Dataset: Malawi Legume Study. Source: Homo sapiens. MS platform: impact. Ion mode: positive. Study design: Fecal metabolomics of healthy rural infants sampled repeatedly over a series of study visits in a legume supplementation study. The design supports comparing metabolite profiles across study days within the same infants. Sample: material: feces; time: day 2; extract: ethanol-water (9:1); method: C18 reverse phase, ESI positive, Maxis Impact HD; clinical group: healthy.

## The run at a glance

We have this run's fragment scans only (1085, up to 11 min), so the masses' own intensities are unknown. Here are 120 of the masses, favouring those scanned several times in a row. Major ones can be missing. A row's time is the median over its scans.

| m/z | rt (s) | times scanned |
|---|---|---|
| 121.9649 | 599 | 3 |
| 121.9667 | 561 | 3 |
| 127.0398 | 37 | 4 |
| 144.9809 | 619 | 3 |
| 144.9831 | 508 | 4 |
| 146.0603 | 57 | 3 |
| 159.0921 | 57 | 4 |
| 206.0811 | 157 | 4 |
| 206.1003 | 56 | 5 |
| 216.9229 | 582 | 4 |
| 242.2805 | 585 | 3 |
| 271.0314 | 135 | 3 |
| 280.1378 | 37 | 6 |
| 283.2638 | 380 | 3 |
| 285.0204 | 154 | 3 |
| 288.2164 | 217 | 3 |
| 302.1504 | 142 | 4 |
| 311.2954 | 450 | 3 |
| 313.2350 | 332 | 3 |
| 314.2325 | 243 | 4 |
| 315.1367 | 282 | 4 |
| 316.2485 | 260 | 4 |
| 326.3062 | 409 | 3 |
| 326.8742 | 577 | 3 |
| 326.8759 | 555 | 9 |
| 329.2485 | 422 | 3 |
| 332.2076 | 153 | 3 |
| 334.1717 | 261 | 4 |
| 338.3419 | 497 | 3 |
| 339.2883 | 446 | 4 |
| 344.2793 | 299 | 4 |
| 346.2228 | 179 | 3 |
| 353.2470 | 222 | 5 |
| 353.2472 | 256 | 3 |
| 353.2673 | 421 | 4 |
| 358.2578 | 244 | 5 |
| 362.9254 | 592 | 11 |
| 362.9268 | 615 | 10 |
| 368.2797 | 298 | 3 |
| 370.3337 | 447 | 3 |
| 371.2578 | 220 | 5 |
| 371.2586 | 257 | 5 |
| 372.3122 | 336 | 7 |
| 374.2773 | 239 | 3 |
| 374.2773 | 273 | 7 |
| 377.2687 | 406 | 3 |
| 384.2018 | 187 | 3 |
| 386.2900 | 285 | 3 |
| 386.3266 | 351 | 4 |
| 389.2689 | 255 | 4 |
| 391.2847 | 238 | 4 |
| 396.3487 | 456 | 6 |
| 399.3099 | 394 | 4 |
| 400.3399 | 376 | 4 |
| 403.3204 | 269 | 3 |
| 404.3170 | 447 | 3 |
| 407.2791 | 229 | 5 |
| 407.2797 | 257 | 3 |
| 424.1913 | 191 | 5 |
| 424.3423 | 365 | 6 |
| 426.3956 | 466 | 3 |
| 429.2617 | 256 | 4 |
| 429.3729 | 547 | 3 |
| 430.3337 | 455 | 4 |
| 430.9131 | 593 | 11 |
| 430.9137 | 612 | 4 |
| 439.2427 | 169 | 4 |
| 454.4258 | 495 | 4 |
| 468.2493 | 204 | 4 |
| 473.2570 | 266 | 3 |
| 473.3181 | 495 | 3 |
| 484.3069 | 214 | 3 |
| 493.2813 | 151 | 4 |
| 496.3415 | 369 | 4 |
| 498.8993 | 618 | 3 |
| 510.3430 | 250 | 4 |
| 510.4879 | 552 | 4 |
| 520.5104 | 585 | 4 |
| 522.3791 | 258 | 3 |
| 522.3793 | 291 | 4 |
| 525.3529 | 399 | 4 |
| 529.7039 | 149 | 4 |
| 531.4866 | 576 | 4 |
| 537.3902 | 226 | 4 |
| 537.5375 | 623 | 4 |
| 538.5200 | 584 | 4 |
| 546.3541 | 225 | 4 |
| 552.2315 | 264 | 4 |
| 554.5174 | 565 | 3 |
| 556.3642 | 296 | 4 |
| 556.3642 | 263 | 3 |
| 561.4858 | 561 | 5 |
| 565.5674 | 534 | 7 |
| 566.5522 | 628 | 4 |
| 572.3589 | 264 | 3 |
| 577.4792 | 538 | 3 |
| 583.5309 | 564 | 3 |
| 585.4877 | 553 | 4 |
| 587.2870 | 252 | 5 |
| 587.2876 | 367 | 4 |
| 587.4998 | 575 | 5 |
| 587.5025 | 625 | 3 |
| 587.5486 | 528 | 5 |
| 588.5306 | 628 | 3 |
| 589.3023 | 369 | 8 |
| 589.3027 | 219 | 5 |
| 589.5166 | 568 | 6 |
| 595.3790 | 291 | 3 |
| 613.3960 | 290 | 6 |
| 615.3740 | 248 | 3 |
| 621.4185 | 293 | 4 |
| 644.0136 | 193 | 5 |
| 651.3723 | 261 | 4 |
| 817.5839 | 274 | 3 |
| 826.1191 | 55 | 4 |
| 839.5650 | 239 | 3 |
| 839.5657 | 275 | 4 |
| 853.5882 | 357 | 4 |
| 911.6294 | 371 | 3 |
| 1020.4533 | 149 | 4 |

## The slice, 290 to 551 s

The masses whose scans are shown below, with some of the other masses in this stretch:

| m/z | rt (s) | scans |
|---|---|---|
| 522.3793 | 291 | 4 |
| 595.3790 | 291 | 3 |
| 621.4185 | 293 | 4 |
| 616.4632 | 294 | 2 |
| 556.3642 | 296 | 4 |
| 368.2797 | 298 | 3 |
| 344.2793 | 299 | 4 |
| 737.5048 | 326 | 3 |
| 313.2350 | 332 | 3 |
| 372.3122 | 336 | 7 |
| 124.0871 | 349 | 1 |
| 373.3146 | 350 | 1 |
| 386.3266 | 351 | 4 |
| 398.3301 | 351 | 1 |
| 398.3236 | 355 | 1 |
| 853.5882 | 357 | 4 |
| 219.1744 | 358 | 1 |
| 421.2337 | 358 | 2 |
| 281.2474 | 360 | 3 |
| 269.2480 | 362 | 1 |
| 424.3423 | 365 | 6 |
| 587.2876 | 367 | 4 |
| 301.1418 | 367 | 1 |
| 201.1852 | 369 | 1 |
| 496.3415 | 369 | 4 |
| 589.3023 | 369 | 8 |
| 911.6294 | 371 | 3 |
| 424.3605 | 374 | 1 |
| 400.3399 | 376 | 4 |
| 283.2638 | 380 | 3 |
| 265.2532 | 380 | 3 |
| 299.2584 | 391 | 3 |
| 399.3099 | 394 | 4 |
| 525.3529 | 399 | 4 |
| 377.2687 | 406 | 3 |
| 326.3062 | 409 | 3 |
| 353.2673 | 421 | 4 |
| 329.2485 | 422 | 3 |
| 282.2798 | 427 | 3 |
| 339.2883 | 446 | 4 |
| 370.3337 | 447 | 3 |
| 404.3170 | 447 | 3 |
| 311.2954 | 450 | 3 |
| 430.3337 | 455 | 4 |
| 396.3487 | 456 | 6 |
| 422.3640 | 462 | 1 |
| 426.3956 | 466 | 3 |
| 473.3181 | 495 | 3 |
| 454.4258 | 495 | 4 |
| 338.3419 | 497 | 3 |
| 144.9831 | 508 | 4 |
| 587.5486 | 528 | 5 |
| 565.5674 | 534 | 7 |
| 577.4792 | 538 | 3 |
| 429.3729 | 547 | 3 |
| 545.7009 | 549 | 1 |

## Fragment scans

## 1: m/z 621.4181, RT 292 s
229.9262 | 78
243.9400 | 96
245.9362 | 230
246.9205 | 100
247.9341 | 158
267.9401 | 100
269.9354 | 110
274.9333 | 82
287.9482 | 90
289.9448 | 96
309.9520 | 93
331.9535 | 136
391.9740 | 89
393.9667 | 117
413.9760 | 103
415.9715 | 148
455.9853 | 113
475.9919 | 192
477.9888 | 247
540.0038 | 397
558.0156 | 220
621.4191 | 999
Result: The ion is C30H62NaO11+. Another ion of the same compound would help confirm this. Much of the strong signal is not assigned to this ion.

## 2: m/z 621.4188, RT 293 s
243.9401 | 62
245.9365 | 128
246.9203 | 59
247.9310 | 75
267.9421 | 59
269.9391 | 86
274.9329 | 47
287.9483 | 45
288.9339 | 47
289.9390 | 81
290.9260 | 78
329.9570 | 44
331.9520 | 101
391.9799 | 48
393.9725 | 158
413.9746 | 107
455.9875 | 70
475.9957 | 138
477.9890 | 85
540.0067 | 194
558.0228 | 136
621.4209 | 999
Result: The ion is C30H62NaO11+. Another ion of the same compound would help confirm this.

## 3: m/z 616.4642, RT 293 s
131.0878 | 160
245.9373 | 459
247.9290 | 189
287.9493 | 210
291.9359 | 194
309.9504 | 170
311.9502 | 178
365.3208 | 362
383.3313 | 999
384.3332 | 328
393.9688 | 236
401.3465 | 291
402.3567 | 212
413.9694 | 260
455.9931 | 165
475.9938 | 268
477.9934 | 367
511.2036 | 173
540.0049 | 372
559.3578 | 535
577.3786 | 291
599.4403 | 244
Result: Ion formula probably C30H66NO11+. A better scan would help confirm this. Much of the strong signal is not assigned to this ion.

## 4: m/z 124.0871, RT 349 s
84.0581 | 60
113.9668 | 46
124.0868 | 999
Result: The ion is C6H10N3+. A better scan would help confirm this.

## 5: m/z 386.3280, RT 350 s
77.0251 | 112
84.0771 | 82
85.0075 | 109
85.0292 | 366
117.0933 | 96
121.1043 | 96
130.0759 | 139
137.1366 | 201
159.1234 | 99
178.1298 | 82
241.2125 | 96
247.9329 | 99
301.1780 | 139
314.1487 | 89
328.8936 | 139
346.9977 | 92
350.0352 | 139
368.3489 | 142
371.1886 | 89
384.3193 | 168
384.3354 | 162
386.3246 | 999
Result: Small ions: 85.0292 C4H5O2+.

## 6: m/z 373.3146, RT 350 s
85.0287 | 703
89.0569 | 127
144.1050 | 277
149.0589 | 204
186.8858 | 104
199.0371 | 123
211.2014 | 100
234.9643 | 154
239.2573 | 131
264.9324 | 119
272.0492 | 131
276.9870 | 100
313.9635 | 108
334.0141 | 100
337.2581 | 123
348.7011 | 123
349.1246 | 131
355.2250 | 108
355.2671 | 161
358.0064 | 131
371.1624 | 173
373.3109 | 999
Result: Ion formula probably C21H42NO4+. What was isolated is the M+1 isotope of that ion.

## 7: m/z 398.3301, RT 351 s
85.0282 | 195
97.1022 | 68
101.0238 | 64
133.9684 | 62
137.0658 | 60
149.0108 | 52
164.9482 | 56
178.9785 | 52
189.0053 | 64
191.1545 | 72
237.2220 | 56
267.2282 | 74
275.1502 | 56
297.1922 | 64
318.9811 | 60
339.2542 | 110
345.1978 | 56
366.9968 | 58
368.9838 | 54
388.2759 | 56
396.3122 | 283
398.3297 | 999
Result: Small ions: 101.0238 C4H5O3+, 97.1022 C7H13+, 85.0282 C4H5O2+.

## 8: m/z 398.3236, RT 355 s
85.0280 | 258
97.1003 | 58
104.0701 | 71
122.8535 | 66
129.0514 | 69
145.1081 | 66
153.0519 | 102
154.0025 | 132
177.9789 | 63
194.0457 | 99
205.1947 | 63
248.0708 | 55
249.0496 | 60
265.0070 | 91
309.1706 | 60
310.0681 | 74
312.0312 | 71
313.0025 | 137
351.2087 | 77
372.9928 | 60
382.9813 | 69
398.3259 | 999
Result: Small ions: 145.1081 C5H13N4O+, 104.0701 C4H10NO2+, 85.0280 C4H5O2+.

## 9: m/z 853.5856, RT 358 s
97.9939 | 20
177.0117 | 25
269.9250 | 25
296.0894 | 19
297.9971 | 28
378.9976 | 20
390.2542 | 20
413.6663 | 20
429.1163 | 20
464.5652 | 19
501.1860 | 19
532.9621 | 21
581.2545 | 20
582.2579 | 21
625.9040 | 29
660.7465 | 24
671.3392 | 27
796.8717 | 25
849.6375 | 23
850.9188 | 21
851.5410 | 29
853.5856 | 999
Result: Ion formula probably C42H86NaO15+. Another ion of the same compound would help confirm this.

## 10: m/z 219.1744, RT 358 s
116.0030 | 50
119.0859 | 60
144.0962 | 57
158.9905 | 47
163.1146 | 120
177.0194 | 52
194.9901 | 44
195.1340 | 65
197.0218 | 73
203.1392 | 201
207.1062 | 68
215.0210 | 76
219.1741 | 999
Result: Ion formula probably C15H23O+. A better scan would help confirm this.

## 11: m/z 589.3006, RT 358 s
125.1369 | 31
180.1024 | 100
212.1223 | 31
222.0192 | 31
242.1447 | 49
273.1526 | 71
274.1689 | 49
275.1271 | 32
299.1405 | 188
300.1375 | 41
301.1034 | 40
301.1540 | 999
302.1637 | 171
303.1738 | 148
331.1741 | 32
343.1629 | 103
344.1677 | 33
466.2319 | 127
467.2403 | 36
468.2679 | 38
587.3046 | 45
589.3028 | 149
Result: Likely formula C33H40N4O6 ([M+H]+, ion C33H41N4O6+). Class: Tetrapyrroles and derivatives.
Fragment ions: m/z 180.1024 C10H14NO2+; m/z 299.1405 C17H19N2O3+; m/z 301.1034 C24H13+; m/z 301.1540 C17H21N2O3+; m/z 302.1637 C17H22N2O3+•; m/z 343.1629 C14H23N4O6+; m/z 589.3028 C33H41N4O6+ precursor

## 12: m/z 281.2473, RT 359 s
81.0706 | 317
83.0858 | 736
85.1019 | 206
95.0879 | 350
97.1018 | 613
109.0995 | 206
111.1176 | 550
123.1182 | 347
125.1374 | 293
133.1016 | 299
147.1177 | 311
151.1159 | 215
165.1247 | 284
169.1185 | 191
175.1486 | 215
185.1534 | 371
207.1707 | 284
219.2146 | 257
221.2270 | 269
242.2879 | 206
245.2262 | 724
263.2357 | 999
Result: The ion is C18H33O2+.

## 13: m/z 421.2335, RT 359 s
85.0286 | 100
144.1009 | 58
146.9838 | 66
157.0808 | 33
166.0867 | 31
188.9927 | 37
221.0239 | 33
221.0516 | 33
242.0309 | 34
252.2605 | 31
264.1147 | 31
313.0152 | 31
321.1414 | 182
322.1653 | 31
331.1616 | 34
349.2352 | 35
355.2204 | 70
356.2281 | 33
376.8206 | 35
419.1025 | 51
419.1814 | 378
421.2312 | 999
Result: Ion formula probably C18H39NaO7P+.

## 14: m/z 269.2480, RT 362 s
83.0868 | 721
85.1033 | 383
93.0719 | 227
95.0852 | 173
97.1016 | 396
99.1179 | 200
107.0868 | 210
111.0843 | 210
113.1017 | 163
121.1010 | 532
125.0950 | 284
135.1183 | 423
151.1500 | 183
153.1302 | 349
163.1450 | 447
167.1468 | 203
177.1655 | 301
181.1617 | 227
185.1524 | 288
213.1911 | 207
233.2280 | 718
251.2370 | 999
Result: The ion is C17H33O2+.

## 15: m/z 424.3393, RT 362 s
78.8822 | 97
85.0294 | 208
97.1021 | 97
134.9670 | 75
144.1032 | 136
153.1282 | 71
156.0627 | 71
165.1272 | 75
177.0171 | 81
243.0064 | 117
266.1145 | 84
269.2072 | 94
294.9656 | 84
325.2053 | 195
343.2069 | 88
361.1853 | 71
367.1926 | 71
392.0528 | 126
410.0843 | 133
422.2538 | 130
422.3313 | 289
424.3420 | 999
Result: Ion formula probably C23H47NNaO4+. Another ion of the same compound would help confirm this.

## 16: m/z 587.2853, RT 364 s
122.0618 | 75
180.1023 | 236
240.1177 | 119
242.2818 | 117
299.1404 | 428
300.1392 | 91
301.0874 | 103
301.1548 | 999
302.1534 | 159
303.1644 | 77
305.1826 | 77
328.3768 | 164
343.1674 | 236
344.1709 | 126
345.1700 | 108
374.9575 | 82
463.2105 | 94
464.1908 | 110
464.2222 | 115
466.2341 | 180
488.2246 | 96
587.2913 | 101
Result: Ion formula probably C33H39N4O6+. Class: Tetrapyrroles and derivatives.
Fragment ions: m/z 180.1023 C10H14NO2+; m/z 299.1404 C17H19N2O3+; m/z 300.1392 C21H18NO+; m/z 301.0874 C20H13O3+; m/z 301.1548 C17H21N2O3+; m/z 305.1826 C12H25N4O5+; m/z 343.1674 C19H23N2O4+; m/z 344.1709 C14H24N4O6+•; m/z 463.2105 C28H31O6+; m/z 466.2341 C26H32N3O5+; m/z 587.2913 C33H39N4O6+ precursor
Chance of each structure for C33H38N4O6 [M+H]+: Phycourobilin, C=CC1=C(C)C(CC2=NC(=Cc3[nH]c(CC4NC(=O)C(C)=C4C=C)c(C)c3CCC(=O)O)C(CCC(=O)O)=C2C)NC1=O 0.07; C=Cc1c(CC2=NC(=O)C(CCC(=O)O)=C2C)[nH]c(Cc2[nH]c(CC3=NC(=O)C(CCC(=O)O)=C3C)c(C)c2CC)c1C 0.04; other 0.89

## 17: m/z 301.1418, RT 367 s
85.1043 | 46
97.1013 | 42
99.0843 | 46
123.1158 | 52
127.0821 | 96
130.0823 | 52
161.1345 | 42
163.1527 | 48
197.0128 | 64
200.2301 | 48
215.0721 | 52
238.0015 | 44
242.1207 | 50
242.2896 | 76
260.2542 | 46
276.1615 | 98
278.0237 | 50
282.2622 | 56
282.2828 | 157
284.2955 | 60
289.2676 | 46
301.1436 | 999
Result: Ion formula probably C16H22NaO4+. A better scan would help confirm this.

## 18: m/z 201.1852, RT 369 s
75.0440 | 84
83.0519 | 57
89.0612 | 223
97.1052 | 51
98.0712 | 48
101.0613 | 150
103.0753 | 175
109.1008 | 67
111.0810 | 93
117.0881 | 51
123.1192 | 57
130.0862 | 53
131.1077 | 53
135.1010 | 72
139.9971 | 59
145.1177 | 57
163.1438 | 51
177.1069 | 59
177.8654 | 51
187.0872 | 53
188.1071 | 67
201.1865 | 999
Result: The ion is C12H25O2+.

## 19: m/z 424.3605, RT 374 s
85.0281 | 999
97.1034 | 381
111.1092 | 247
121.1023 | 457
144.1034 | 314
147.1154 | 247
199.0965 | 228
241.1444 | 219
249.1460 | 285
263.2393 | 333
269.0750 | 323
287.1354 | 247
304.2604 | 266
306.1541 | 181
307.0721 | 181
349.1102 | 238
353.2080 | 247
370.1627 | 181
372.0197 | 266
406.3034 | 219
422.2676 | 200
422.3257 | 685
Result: Small ions: 121.1023 C9H13+, 85.0281 C4H5O2+.

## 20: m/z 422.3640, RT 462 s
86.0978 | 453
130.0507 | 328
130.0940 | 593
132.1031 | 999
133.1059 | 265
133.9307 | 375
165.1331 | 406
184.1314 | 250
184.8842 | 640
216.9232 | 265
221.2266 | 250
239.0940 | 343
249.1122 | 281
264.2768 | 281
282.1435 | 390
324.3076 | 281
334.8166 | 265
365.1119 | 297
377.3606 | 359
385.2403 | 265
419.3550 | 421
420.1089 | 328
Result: Small ions: 132.1031 C6H14NO2+, 130.0507 C5H8NO3+.

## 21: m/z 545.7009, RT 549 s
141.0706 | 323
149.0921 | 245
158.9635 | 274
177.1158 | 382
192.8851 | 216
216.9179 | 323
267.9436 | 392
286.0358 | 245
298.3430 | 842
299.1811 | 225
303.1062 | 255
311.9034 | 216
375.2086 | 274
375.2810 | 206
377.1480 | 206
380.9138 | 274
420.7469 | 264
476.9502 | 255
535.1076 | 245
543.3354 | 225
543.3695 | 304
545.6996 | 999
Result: Small ions: 149.0921 C5H13N2O3+, 141.0706 C11H9+.

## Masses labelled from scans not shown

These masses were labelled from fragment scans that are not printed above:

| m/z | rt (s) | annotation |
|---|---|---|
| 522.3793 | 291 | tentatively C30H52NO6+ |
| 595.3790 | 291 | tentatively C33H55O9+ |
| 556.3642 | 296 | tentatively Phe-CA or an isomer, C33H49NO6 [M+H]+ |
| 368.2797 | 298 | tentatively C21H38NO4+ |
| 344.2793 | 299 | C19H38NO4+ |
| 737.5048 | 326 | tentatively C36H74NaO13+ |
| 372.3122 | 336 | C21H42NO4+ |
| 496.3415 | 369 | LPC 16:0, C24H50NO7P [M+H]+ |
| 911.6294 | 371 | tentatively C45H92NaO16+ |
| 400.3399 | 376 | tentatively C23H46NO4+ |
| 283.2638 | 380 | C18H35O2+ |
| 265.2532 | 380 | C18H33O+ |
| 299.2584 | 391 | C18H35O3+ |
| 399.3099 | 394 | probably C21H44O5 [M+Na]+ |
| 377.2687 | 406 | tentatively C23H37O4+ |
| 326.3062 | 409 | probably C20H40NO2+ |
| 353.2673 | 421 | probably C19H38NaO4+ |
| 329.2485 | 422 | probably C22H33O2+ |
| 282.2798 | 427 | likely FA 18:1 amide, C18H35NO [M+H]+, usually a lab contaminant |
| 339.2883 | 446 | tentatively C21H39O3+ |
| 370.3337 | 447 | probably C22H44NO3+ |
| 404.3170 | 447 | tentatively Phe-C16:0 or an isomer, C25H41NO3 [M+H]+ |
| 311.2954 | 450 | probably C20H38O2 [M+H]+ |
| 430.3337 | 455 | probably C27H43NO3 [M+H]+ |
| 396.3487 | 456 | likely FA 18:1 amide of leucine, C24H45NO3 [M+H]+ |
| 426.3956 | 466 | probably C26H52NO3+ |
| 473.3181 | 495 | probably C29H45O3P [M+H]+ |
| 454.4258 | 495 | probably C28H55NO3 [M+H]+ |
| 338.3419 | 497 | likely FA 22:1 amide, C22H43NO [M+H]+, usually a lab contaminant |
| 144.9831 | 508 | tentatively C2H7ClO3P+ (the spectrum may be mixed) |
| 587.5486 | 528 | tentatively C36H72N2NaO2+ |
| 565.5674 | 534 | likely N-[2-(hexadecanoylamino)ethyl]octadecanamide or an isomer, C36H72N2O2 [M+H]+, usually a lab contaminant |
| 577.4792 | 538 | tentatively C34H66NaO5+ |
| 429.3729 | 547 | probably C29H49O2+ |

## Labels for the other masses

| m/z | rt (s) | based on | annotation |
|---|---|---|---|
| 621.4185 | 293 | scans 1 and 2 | probably C30H62NaO11+ (the spectrum may be mixed) |
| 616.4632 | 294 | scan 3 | tentatively C30H66NO11+ (the spectrum may be mixed) |
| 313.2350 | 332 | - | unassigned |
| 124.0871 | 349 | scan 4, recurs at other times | probably C6H10N3+ (perhaps background, or a peak's tail) |
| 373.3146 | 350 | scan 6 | perhaps an isotope peak of C21H42NO4+ |
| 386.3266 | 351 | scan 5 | unassigned |
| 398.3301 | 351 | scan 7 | unassigned |
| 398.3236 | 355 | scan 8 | unassigned |
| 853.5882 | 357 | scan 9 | tentatively C42H86NaO15+ |
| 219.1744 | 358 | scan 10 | tentatively C15H23O+ |
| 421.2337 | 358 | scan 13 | tentatively C18H39NaO7P+ |
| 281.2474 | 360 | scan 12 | probably C18H33O2+ |
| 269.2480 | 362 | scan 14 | probably C17H33O2+ |
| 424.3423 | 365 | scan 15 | tentatively C23H47NNaO4+ |
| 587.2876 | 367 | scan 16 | tentatively C33H39N4O6+ |
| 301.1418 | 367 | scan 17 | tentatively C16H22NaO4+ |
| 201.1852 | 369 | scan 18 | probably C12H25O2+ |
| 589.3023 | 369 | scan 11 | probably C33H40N4O6 [M+H]+ |
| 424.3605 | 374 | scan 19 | unassigned |
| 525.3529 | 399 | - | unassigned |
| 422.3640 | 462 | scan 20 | unassigned |
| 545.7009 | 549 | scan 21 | unassigned |